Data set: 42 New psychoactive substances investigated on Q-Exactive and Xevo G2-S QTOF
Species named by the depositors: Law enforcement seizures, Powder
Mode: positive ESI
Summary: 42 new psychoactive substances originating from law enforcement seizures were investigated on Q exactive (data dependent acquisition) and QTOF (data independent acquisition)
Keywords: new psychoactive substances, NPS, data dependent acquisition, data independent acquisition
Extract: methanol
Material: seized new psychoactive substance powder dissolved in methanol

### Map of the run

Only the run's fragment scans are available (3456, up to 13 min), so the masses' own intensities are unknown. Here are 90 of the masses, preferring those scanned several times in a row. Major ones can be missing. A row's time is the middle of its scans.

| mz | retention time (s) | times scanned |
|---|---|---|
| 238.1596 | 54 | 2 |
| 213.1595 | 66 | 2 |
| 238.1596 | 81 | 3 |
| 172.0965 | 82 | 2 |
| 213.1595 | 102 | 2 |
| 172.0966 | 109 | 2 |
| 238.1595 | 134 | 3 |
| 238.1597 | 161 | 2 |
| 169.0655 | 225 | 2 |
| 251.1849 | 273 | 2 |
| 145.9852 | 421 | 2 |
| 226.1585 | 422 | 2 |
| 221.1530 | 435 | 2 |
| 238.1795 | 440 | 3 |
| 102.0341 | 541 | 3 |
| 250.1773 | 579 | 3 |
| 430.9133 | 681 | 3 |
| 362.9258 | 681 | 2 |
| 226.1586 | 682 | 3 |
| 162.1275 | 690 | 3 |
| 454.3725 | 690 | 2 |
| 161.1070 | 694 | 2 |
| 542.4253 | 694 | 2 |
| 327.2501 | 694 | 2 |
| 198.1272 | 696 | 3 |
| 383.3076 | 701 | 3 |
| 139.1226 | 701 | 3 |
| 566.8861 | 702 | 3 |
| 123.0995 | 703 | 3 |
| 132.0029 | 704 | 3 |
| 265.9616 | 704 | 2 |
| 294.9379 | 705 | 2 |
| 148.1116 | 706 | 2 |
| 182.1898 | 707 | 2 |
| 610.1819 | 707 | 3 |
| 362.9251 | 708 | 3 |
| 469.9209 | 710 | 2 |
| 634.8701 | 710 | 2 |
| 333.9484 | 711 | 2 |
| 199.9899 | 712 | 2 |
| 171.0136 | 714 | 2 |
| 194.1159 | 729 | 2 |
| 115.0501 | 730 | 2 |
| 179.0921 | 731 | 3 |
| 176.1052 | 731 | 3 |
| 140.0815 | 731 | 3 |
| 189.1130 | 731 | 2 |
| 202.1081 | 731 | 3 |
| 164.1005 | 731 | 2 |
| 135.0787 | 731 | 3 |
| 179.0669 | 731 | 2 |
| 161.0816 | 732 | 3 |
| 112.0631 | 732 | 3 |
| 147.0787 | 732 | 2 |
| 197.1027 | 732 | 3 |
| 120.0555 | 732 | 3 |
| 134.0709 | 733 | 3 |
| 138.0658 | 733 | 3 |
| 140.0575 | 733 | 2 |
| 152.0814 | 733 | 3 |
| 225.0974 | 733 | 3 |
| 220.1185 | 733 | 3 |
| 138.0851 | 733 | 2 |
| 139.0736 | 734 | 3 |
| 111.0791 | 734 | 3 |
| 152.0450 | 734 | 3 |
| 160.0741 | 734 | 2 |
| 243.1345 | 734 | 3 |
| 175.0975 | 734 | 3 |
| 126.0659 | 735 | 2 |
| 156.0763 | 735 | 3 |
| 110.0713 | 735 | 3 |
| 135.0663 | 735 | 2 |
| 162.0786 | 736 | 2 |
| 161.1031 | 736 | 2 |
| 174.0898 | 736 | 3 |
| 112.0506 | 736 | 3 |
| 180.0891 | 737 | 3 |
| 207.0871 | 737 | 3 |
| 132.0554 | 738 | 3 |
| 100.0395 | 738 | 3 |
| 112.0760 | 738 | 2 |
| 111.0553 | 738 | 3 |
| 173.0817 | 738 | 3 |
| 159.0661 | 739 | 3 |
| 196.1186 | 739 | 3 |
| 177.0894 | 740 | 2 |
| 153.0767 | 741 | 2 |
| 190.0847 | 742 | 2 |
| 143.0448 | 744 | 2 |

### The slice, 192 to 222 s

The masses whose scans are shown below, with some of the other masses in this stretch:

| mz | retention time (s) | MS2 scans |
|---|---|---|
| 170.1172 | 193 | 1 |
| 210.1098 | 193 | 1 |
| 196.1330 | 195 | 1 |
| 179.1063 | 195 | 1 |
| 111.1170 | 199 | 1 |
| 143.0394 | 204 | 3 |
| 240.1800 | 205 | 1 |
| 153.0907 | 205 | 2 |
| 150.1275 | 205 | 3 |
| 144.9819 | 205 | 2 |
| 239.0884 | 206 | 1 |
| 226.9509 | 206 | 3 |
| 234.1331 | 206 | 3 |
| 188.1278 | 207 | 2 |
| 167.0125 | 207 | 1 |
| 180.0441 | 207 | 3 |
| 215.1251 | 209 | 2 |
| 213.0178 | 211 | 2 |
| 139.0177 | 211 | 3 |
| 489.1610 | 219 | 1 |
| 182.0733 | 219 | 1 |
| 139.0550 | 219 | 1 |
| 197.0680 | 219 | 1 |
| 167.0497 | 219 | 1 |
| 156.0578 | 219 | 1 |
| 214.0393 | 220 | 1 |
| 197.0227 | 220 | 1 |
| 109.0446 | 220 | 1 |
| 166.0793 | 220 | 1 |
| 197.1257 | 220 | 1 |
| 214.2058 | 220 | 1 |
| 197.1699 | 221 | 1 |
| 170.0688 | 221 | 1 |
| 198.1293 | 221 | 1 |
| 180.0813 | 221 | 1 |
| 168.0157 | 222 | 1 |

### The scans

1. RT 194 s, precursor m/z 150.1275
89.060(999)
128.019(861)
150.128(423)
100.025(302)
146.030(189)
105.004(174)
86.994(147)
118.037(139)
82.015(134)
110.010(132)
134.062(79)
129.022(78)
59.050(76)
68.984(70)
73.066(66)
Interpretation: Formula: undetermined. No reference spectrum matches.

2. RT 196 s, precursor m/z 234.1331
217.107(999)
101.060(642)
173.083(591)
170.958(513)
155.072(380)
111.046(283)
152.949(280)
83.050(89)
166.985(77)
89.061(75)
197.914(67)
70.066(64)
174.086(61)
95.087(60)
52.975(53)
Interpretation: [M+NH4]+ of C10H16O5; best candidate, uncertain: Lactone G (AA-DEG), O=C1CCCCC(=O)OCCOCCO1.
Assigned peaks:
  83.050 C5H7O+
  89.061 C4H9O2+
  95.087 C7H11+
  101.060 C5H9O2+
  111.046 C6H7O2+
  155.072 C8H11O3+
  217.107 C10H17O5+ loss of NH3
Chance of each structure for C10H16O5 [M+NH4]+:
  Lactone G (AA-DEG), O=C1CCCCC(=O)OCCOCCO1 63%
  not listed 37%

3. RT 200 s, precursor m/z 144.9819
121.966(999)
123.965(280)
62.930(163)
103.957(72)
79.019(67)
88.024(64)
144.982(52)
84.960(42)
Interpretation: Reads as inorganic or metal-containing ion.

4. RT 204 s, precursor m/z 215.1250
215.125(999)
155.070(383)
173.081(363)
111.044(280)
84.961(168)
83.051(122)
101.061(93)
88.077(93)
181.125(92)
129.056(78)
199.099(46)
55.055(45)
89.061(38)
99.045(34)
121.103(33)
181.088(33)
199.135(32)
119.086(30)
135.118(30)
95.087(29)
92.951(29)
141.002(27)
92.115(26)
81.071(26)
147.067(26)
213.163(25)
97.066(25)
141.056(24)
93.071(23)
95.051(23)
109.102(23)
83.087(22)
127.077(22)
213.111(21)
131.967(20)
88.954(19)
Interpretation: Fragments with one fitting formula: 121.103 C9H13+, 89.061 C4H9O2+. Formula: undetermined. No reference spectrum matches.

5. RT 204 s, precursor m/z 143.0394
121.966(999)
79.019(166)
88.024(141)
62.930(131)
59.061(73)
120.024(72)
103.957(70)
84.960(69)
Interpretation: Formula: undetermined. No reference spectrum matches.

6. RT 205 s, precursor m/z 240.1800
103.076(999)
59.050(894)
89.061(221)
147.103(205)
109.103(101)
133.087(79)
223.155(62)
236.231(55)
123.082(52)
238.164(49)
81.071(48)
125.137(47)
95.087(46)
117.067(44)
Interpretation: [M+NH4]+ of C10H22O5: Tetraglyme, COCCOCCOCCOCCOC. Class: Organooxygen compounds.
Assigned peaks:
  59.050 C3H7O+
  81.071 C6H9+
  89.061 C4H9O2+
  95.087 C7H11+
  103.076 C5H11O2+
  109.103 C8H13+
  123.082 C8H11O+
  147.103 C7H15O3+
  223.155 C10H23O5+ loss of NH3
Chance of each structure for C10H22O5 [M+NH4]+:
  Tetraglyme, COCCOCCOCCOCCOC 97%
  not listed 3%

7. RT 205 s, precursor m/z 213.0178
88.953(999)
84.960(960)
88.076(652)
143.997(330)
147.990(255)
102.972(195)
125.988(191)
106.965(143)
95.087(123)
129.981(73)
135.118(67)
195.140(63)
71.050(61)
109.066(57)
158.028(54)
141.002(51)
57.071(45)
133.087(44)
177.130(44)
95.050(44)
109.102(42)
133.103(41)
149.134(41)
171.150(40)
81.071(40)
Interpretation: Fragments with one fitting formula: 71.050 C4H7O+. Formula: undetermined. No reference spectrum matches.

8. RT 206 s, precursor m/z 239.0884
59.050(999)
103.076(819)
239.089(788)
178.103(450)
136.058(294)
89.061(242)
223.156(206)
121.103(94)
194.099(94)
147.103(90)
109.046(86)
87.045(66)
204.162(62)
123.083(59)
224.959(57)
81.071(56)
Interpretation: [M+Na]+ of C10H16O5; best candidate, uncertain: Lactone G (AA-DEG), O=C1CCCCC(=O)OCCOCCO1. Another ion of the same compound would help confirm this.
Assigned peaks:
  59.050 C3H7O+
  81.071 C6H9+
  87.045 C4H7O2+
  89.061 C4H9O2+
  103.076 C5H11O2+
  121.103 C9H13+
  147.103 C7H15O3+ loss of C3HNaO2
  239.089 C10H16NaO5+ precursor

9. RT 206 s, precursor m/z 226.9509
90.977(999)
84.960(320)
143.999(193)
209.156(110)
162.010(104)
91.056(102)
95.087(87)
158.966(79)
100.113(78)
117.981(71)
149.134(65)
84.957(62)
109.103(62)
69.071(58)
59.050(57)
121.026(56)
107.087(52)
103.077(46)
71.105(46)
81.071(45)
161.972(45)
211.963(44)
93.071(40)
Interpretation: Reads as salt cluster ion.

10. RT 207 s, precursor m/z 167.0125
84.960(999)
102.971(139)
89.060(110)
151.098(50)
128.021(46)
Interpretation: Reads as inorganic or metal-containing ion.

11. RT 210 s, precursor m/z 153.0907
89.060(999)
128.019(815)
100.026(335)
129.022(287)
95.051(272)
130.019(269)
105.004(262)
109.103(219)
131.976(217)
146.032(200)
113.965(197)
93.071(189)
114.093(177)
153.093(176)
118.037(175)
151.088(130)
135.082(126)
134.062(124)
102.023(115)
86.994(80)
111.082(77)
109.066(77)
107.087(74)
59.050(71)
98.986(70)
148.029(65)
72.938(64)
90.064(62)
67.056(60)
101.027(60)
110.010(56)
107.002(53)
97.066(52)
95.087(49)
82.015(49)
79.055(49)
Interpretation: C9H13O2+; most likely C9H12O2 as [M+H]+. No structure assigned. Much of the strong signal is not assigned to this ion.

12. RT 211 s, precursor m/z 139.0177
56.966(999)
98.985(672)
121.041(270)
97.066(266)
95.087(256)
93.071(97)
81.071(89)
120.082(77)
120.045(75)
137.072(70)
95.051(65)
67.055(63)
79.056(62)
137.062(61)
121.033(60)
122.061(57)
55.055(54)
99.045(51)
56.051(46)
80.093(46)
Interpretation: Likely calcium adduct ion: CaC4H7N2O+. This scan alone may not settle the call.

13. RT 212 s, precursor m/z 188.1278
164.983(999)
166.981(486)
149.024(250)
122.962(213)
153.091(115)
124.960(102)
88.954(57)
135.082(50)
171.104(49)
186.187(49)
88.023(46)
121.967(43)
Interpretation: C9H18NO3+; most likely C9H14O3 as [M+NH4]+. No structure assigned. Much of the strong signal is not assigned to this ion.

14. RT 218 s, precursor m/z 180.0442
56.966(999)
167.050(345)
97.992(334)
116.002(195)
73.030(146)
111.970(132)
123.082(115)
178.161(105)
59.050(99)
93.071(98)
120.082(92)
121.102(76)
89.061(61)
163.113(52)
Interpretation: Likely calcium adduct ion: CaC6H10N3O+.

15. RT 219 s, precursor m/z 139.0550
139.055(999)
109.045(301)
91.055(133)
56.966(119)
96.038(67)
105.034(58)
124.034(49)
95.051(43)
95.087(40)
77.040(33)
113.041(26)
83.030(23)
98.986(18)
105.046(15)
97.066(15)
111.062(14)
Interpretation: Losses from the precursor: CH2O to 109.045. Formula: undetermined. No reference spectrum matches.

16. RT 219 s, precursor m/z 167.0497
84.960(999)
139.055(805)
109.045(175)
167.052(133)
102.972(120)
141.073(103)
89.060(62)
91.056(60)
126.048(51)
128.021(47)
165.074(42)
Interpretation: Losses from the precursor: CO to 139.055. Fragments with one fitting formula: 91.056 C7H7+, 89.060 C4H9O2+. Formula: undetermined. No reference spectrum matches.

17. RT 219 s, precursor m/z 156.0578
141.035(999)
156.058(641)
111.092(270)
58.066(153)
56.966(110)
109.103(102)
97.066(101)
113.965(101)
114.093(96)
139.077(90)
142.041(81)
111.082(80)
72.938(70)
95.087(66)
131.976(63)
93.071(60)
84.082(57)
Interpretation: Fragments with one fitting formula: 95.087 C7H11+, 93.071 C7H9+. Candidate ion formulas, none certain: C8H11ClN+, score 0.29. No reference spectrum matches.

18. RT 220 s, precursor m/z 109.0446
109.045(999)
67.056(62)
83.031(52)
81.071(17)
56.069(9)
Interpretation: Ion formula probably C7H6F+. May be an in-source fragment.

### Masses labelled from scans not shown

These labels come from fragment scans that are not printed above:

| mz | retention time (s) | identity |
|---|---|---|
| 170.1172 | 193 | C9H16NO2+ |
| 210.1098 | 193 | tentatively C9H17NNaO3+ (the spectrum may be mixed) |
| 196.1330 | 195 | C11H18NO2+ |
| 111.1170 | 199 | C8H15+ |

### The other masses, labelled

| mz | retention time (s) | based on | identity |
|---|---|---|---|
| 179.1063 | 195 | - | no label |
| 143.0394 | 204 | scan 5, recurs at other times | no label (perhaps background, or a peak's tail) |
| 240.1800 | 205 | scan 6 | Tetraglyme, C10H22O5 [M+NH4]+, usually a lab contaminant |
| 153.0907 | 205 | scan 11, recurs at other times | probably C9H12O2 [M+H]+ (the spectrum may be mixed) (perhaps background, or a peak's tail) |
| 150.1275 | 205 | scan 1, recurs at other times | no label (perhaps background, or a peak's tail) |
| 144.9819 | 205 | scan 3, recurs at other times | probably an inorganic or metal-containing ion (perhaps background, or a peak's tail) |
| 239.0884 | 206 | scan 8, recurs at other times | tentatively Lactone G (AA-DEG), C10H16O5 [M+Na]+, usually a lab contaminant (perhaps background, or a peak's tail) |
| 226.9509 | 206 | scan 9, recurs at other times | probably a salt cluster ion (perhaps background, or a peak's tail) |
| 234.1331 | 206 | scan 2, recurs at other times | tentatively Lactone G (AA-DEG), C10H16O5 [M+NH4]+, usually a lab contaminant (perhaps background, or a peak's tail) |
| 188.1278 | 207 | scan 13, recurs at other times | probably C9H14O3 [M+NH4]+ (the spectrum may be mixed) (perhaps background, or a peak's tail) |
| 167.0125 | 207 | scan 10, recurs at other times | probably an inorganic or metal-containing ion (perhaps background, or a peak's tail) |
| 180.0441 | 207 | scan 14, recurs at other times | probably a calcium adduct ion (perhaps background, or a peak's tail) |
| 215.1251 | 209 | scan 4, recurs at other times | no label (perhaps background, or a peak's tail) |
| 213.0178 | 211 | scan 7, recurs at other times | no label (perhaps background, or a peak's tail) |
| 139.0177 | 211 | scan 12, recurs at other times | probably a calcium adduct ion (perhaps background, or a peak's tail) |
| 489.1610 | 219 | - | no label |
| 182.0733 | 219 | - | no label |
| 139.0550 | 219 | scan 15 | no label |
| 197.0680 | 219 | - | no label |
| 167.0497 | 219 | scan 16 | no label |
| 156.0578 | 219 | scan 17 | no label |
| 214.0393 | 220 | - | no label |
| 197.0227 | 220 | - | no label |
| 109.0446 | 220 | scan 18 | tentatively C7H6F+ |
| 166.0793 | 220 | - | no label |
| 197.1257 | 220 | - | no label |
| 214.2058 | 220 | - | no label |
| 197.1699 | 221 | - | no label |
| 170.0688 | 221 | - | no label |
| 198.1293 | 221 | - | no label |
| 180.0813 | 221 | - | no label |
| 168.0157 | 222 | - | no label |